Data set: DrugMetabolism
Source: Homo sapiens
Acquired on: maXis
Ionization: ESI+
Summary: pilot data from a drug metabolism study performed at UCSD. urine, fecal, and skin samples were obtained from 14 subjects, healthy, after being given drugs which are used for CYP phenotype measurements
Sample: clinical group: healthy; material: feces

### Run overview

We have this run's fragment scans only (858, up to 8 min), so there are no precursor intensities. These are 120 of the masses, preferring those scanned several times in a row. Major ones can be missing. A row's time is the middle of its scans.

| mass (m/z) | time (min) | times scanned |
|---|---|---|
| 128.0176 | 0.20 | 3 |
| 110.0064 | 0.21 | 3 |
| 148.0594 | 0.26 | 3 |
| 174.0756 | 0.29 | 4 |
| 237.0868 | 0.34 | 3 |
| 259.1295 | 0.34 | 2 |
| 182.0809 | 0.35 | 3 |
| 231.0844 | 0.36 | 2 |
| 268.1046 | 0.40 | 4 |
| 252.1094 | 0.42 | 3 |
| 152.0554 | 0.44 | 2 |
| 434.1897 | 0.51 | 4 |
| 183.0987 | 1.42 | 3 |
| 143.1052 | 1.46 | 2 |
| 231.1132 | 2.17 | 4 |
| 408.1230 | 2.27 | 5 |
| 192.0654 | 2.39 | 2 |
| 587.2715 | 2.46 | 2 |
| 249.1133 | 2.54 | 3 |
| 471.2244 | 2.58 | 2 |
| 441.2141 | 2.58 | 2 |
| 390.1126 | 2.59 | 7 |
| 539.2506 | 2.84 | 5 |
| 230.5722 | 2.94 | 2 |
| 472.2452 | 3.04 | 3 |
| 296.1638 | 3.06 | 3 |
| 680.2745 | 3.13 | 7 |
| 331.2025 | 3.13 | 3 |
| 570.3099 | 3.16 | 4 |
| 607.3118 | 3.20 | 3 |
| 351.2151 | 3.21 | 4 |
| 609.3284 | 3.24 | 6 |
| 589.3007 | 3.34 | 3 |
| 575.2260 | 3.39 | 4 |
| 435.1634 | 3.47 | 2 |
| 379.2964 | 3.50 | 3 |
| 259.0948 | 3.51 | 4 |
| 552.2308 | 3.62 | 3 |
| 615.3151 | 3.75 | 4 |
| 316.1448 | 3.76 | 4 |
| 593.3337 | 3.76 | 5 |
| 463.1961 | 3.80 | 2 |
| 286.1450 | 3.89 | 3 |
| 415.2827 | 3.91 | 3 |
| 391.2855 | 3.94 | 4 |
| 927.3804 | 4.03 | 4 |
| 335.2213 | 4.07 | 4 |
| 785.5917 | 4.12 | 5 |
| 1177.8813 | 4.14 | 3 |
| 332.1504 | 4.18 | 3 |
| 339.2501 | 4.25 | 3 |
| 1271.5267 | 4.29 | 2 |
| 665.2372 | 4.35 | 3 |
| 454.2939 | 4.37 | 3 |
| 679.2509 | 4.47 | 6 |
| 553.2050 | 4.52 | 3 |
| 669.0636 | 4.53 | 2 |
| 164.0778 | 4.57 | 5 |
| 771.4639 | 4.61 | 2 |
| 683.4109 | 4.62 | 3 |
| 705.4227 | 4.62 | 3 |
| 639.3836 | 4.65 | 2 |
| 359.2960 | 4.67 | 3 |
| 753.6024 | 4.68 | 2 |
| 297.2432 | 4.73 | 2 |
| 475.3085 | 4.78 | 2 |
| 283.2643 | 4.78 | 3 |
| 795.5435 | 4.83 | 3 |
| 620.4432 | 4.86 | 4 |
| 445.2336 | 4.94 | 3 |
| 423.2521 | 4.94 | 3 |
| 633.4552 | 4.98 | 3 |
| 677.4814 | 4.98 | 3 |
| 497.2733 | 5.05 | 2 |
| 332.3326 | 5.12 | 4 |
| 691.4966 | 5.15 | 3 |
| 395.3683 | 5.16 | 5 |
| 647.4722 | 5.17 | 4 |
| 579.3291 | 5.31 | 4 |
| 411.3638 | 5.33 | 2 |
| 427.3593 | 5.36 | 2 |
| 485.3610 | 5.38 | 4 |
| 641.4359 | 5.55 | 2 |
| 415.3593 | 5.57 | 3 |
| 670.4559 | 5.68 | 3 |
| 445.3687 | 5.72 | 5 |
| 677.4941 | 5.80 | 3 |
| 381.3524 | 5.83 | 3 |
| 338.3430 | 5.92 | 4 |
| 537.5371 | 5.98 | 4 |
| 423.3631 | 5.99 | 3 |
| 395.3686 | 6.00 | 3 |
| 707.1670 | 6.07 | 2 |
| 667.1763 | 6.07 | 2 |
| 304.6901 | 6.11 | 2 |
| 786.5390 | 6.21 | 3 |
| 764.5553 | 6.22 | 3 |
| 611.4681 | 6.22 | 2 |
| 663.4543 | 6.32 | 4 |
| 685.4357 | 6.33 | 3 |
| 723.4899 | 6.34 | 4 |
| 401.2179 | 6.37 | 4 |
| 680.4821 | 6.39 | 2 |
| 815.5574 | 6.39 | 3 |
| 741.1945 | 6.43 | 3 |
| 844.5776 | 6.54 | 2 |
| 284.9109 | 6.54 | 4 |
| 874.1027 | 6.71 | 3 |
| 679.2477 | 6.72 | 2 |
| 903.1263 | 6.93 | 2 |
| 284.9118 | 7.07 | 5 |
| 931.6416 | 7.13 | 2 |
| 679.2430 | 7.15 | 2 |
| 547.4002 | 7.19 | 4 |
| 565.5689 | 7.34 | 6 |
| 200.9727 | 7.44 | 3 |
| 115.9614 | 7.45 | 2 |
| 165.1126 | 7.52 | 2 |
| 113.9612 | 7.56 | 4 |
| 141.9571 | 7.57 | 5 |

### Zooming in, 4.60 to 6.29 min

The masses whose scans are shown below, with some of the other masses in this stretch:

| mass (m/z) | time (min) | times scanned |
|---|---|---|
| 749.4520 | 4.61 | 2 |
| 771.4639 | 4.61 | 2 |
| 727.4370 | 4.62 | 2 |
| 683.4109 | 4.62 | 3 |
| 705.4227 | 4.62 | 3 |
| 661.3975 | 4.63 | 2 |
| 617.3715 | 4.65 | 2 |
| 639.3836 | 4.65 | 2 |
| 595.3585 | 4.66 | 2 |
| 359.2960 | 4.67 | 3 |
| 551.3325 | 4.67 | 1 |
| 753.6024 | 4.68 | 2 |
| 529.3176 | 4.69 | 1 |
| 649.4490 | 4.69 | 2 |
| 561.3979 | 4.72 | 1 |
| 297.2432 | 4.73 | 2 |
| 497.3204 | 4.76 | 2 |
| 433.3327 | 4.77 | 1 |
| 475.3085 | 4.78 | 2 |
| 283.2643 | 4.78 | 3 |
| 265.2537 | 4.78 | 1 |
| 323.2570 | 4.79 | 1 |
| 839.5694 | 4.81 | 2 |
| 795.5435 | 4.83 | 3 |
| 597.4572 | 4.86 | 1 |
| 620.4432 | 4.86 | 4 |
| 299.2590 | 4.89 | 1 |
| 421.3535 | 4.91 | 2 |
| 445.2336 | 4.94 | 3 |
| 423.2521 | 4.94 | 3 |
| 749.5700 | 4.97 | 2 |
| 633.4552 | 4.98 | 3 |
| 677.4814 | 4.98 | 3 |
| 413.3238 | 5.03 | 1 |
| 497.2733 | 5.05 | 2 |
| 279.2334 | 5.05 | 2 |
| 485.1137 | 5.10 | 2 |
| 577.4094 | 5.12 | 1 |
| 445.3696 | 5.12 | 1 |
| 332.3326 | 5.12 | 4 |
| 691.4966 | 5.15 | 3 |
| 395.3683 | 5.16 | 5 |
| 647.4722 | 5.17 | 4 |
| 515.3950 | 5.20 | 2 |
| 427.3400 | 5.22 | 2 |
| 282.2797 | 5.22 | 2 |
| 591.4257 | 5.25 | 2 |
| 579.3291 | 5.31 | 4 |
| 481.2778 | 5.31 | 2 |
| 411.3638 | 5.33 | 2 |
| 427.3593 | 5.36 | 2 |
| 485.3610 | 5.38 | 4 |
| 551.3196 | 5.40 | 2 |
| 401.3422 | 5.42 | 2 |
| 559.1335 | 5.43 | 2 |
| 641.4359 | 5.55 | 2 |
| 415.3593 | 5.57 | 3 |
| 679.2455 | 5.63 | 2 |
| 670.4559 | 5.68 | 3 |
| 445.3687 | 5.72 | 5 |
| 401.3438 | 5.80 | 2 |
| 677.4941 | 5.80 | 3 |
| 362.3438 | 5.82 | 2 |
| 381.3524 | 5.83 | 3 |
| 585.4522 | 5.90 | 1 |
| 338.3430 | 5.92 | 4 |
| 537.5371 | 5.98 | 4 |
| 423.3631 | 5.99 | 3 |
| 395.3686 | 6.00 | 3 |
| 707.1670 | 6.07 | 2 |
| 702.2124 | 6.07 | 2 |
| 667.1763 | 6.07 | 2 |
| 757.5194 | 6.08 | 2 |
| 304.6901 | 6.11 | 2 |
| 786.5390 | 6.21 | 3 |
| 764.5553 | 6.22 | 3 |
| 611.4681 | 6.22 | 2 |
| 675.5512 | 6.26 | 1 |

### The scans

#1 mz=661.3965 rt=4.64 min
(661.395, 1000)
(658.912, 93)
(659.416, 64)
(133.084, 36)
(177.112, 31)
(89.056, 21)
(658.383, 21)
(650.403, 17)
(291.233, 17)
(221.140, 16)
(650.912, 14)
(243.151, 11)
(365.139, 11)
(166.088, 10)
Ion formula probably C30H61O15+.

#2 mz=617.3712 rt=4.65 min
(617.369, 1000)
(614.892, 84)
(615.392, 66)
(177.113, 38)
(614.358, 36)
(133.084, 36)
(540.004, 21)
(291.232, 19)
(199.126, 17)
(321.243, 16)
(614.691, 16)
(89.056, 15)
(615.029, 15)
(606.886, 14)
Ion formula probably C28H57O14+. This scan alone may not settle the call.

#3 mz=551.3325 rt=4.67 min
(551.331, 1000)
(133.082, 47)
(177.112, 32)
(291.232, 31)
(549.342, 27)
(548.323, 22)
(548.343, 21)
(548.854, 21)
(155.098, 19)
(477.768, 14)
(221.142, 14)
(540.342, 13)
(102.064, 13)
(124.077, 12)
No formula scored well. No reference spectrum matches.

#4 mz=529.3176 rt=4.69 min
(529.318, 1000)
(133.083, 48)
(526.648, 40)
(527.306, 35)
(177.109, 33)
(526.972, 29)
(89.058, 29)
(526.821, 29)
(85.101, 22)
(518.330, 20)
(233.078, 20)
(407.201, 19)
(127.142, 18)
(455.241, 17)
Small ions: 89.058 C4H9O2+, 85.101 C6H13+. Commonly read as 89.058 (polyethylene glycol unit), though other structures fit. No formula scored well. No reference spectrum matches.

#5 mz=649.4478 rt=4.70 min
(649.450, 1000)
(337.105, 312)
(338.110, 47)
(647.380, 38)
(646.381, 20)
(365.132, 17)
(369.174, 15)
Ion formula probably C32H66NaO11+. This ion alone may not settle the call.

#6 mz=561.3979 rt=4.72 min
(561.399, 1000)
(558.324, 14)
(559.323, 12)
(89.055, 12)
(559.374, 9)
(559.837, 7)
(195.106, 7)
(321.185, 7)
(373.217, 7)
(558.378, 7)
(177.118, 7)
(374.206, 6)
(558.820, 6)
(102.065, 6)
Ion formula probably C28H58NaO9+. This scan alone may not settle the call.

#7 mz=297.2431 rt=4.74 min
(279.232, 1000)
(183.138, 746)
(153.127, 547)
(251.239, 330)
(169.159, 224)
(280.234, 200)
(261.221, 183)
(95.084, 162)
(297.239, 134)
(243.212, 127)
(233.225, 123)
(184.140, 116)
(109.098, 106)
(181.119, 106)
C18H33O3+; most likely C18H32O3 as [M+H]+. No structure assigned. (p = 0.84).
Annotated peaks: 297.239 C18H33O3+ precursor; 279.232 C18H31O2+; 261.221 C18H29O+; 233.225 C17H29+; 183.138 C11H19O2+; 169.159 C11H21O+; 153.127 C10H17O+; 95.084 C7H11+

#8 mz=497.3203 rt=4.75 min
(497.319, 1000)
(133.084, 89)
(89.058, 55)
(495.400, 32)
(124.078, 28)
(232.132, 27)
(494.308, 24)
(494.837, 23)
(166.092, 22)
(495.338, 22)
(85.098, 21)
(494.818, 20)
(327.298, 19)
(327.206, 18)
Small ions: 89.058 C4H9O2+. Commonly read as 89.058 (polyethylene glycol unit), though other structures fit. No formula scored well. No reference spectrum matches.

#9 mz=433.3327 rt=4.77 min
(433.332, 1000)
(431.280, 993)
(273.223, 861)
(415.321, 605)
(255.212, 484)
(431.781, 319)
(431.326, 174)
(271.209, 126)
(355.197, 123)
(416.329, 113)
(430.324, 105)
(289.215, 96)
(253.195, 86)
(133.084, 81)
Ion formula probably C27H45O4+. This scan alone may not settle the call.

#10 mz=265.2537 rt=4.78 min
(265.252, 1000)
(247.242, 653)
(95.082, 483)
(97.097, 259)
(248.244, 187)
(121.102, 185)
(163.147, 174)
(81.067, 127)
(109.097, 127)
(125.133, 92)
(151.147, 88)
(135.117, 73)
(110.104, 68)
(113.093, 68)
The ion is C18H33O+.

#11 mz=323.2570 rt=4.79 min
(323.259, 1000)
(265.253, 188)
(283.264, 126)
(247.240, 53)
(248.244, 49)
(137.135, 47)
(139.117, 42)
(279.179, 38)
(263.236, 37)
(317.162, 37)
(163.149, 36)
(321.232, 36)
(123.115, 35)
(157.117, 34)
Ion formula probably C20H35O3+.

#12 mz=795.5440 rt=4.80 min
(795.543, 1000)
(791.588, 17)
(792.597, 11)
Ion formula probably C39H80NaO14+. This ion alone may not settle the call.

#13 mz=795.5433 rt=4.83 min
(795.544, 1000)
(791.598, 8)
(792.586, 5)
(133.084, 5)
Ion formula probably C39H80NaO14+. This ion alone may not settle the call.

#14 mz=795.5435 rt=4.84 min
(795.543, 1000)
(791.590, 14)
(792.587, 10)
Ion formula probably C39H80NaO14+. This ion alone may not settle the call.

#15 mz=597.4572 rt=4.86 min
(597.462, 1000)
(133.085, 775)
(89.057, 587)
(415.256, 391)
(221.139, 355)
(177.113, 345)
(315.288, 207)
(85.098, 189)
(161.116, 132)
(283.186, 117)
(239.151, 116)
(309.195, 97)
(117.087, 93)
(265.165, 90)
C31H65O10+; most likely C31H64O10 as [M+H]+. No structure assigned. (p = 0.81).
Annotated peaks: 597.462 C31H65O10+ precursor; 415.256 C18H39O10+; 315.288 C19H39O3+; 265.165 C12H25O6+; 221.139 C10H21O5+; 177.113 C8H17O4+; 161.116 C8H17O3+; 133.085 C6H13O3+
Possible structures for C31H64O10 [M+H]+ (probability): CCCCCCCCCCCCCOCCOCCOCCOCCOCCOCCOCCOCCOCCO 35%; CCCCCCCCCCC(C)COCCOCCOCCOCCOCCOCCOCCOCCOCCO 4%; CC(C)CCCCCCCCCCOCCOCCOCCOCCOCCOCCOCCOCCOCCO 4%; CCCCCCCC(CCCCC)OCCOCCOCCOCCOCCOCCOCCOCCOCCO 3%; none of these 54%

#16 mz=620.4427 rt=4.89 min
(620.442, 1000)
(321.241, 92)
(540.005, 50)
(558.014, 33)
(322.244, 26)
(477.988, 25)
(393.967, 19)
Ion formula probably C32H62NO10+. The call may need more than this one scan.

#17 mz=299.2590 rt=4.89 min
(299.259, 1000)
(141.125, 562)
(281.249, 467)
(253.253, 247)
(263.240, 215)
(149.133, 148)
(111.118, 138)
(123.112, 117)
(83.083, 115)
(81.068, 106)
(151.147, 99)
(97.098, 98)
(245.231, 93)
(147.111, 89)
C18H35O3+; most likely C18H34O3 as [M+H]+. No structure assigned. (p = 0.84).
Annotated peaks: 299.259 C18H35O3+ precursor; 281.249 C18H33O2+; 253.253 C17H33O+; 151.147 C11H19+; 149.133 C11H17+; 141.125 C9H17O+; 111.118 C8H15+; 81.068 C6H9+
Possible structures for C18H34O3 [M+H]+ (probability): 10-Oxooctadecanoic acid, CCCCCCCCC(=O)CCCCCCCCC(=O)O 13%; FA 18:1+1O, CCCCCCCCC1OC1CCCCCCCC(=O)O 5%; none of these 82%

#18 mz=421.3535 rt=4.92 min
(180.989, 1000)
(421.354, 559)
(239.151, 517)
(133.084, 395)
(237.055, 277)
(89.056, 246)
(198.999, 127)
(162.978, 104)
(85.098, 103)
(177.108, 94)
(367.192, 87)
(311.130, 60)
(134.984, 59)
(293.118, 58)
The ion is C23H49O6+. This scan alone may not settle the call. Some main peaks are unassigned, so the spectrum may be mixed.

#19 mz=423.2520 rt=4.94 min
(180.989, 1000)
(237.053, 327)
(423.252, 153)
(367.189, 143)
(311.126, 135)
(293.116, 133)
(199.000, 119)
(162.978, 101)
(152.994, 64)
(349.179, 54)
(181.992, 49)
Likely dibutyl 2-dibutoxyphosphorylbutanedioate, CCCCOC(=O)CC(C(=O)OCCCC)P(=O)(OCCCC)OCCCC (C20H39O7P, [M+H]+). (p = 0.76).
Annotated peaks: 423.252 C20H40O7P+ precursor; 367.189 C16H32O7P+; 349.179 C16H30O6P+; 311.126 C12H24O7P+; 293.116 C12H22O6P+; 237.053 C8H14O6P+; 180.989 C4H6O6P+; 162.978 C4H4O5P+; 152.994 C3H6O5P+
Possible structures for C20H39O7P [M+H]+ (probability): dibutyl 2-dibutoxyphosphorylbutanedioate, CCCCOC(=O)CC(C(=O)OCCCC)P(=O)(OCCCC)OCCCC 76%; none of these 24%

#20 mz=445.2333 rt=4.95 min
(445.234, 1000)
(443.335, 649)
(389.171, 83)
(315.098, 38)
Comes out with scan 19, and together they fit one molecule, C20H39O7P, as [M+H]+ there and [M+Na]+ here. The ion is then C20H39NaO7P+.

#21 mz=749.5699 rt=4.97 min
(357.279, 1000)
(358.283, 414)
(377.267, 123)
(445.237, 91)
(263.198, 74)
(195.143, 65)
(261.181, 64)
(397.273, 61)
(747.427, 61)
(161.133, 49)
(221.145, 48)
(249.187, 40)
Ion formula probably C48H77O6+. (p = 0.63).
Annotated peaks: 397.273 C26H37O3+; 377.267 C23H37O4+; 357.279 C24H37O2+; 263.198 C17H27O2+; 261.181 C17H25O2+; 161.133 C12H17+

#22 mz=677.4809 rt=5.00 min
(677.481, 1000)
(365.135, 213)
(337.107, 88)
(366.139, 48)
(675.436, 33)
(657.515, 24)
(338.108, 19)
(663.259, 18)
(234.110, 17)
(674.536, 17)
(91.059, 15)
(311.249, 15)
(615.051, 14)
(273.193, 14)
The ion is C34H70NaO11+. This ion alone may not settle the call.

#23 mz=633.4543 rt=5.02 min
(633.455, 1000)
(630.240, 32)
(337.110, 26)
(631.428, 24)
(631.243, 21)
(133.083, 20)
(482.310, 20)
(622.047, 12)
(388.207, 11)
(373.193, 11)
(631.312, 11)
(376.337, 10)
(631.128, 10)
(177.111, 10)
Ion formula probably C32H66NaO10+. This ion alone may not settle the call.

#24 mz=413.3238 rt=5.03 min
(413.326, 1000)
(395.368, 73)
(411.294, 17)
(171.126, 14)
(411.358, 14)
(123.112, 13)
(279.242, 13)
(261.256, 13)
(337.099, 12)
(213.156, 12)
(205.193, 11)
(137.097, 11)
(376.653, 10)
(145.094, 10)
Ion formula probably C22H46NaO5+. This ion alone may not settle the call.

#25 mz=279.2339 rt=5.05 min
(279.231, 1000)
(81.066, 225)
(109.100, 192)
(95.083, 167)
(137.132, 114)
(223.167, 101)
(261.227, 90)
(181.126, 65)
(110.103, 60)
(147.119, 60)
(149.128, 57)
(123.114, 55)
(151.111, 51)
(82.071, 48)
Ion formula probably C18H31O2+.

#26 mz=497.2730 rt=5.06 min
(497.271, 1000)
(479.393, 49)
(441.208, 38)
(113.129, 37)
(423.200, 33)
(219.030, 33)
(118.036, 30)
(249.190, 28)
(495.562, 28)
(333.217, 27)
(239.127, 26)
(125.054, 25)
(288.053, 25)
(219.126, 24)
The ion is C24H42NaO9+. This ion alone may not settle the call.

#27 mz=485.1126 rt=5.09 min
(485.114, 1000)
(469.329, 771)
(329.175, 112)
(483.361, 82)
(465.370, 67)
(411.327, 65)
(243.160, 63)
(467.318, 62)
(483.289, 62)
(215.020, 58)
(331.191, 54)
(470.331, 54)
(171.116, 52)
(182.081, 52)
The ion is C23H21F3N2NaO3S+. This ion alone may not settle the call.

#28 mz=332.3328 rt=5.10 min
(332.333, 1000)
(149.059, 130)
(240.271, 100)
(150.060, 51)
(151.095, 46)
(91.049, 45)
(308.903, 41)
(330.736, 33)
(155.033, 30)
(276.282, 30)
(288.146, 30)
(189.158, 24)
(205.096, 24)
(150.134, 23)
Ion formula probably C23H42N+.

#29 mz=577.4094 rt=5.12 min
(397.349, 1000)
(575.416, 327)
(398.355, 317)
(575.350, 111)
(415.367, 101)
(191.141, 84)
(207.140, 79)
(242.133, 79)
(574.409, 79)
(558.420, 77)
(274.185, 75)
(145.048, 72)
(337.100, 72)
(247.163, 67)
Ion formula probably C34H57O7+.

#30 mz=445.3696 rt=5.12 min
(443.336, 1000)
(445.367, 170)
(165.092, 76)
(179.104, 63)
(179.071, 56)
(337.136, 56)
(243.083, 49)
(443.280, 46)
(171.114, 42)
The ion is C29H49O3+. This scan alone may not settle the call. Some main peaks are unassigned, so the spectrum may be mixed.

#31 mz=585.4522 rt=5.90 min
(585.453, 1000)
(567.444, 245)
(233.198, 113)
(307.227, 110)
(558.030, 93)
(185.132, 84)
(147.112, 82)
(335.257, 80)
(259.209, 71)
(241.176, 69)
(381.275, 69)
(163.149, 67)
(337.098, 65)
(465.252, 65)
Neutral losses: H2O to 567.444. No formula scored well. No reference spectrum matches.

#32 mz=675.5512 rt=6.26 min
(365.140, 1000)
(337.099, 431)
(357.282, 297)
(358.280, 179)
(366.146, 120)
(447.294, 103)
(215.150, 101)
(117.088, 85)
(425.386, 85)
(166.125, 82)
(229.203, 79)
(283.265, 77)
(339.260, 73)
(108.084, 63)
Ion formula probably C42H75O6+. This scan alone may not settle the call.

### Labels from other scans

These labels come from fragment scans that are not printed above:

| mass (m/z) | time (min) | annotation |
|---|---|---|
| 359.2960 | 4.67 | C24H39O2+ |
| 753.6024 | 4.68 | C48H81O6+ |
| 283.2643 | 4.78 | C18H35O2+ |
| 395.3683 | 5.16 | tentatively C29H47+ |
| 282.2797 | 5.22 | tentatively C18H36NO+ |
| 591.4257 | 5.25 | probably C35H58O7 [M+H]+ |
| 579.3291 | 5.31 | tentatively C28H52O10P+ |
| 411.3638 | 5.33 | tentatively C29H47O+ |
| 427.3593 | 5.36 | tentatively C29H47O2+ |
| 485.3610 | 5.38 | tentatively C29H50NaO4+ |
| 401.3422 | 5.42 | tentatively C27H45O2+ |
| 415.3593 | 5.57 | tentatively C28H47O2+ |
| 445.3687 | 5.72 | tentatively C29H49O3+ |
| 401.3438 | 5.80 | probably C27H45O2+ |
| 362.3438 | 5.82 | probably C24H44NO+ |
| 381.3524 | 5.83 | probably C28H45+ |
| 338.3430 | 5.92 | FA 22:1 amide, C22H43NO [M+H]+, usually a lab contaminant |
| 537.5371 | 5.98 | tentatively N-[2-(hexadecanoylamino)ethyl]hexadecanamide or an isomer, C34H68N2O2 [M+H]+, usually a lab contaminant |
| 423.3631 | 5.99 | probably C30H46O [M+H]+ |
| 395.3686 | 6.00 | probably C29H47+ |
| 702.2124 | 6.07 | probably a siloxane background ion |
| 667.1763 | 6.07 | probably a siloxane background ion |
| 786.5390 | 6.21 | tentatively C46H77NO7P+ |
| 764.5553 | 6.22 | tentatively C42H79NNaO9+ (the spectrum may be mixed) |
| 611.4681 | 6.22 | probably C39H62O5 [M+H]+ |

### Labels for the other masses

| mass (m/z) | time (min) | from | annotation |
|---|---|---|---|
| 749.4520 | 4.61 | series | probably a PEG-type polymer or detergent, one of a series with steps of C2H4O |
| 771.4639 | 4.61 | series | probably a PEG-type polymer or detergent, one of a series with steps of C2H4O |
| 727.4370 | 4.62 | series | probably a PEG-type polymer or detergent, one of a series with steps of C2H4O |
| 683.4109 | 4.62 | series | probably a PEG-type polymer or detergent, one of a series with steps of C2H4O |
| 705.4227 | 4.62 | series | probably a PEG-type polymer or detergent, one of a series with steps of C2H4O |
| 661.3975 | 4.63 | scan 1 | tentatively C30H61O15+, in a PEG-type series, so probably a contaminant |
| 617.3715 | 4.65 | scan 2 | tentatively C28H57O14+, in a PEG-type series, so probably a contaminant |
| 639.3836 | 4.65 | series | probably a PEG-type polymer or detergent, one of a series with steps of C2H4O |
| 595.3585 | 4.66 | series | probably a PEG-type polymer or detergent, one of a series with steps of C2H4O |
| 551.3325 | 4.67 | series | probably a PEG-type polymer or detergent, one of a series with steps of C2H4O |
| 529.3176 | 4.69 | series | probably a PEG-type polymer or detergent, one of a series with steps of C2H4O |
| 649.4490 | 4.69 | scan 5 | tentatively C32H66NaO11+ |
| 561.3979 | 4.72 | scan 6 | tentatively C28H58NaO9+ |
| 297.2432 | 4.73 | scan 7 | probably C18H32O3 [M+H]+ |
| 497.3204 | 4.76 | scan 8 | unlabelled |
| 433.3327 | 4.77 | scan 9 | tentatively C27H45O4+ |
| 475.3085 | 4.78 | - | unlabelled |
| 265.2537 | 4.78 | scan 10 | probably C18H33O+ |
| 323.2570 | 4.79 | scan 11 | tentatively C20H35O3+ |
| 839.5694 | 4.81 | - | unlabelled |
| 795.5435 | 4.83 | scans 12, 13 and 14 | tentatively C39H80NaO14+ |
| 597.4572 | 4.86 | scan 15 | probably C31H64O10 [M+H]+ |
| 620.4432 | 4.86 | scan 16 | tentatively C32H62NO10+ |
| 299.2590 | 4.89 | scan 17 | probably C18H34O3 [M+H]+ |
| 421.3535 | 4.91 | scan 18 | probably C23H49O6+ (the spectrum may be mixed) |
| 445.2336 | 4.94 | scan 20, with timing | probably [M+Na]+ of the molecule that gives 423.2521 (likely dibutyl 2-dibutoxyphosphorylbutanedioate), usually a lab contaminant |
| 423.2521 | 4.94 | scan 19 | likely dibutyl 2-dibutoxyphosphorylbutanedioate, C20H39O7P [M+H]+, usually a lab contaminant |
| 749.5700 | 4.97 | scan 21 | tentatively C48H77O6+ |
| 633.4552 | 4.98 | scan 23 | tentatively C32H66NaO10+ |
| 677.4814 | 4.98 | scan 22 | probably C34H70NaO11+ |
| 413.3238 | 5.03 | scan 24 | tentatively C22H46NaO5+ |
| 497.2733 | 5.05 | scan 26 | probably C24H42NaO9+ |
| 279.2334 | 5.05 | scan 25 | tentatively C18H31O2+ |
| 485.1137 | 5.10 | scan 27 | probably C23H21F3N2NaO3S+ |
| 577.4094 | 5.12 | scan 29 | tentatively C34H57O7+ |
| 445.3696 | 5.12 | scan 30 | probably C29H49O3+ (the spectrum may be mixed) |
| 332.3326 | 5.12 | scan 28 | tentatively C23H42N+ |
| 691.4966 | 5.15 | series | probably a PEG-type polymer or detergent, one of a series with steps of C2H4O |
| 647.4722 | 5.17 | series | probably a PEG-type polymer or detergent, one of a series with steps of C2H4O |
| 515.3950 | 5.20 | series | probably a PEG-type polymer or detergent, one of a series with steps of C2H4O |
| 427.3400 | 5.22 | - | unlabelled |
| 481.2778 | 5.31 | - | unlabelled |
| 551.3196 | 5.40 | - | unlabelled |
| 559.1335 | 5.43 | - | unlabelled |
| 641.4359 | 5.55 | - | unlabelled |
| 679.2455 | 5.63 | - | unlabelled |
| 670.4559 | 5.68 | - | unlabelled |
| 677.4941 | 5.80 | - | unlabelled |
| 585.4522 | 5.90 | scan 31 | unlabelled |
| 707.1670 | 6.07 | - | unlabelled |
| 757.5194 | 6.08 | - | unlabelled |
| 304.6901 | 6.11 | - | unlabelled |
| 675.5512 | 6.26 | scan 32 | tentatively C42H75O6+ |

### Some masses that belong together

- At 4.94 min, 2 masses probably come from one molecule, likely dibutyl 2-dibutoxyphosphorylbutanedioate (C20H39O7P), usually a lab contaminant: 423.2521 [M+H]+ and 445.2336 [M+Na]+.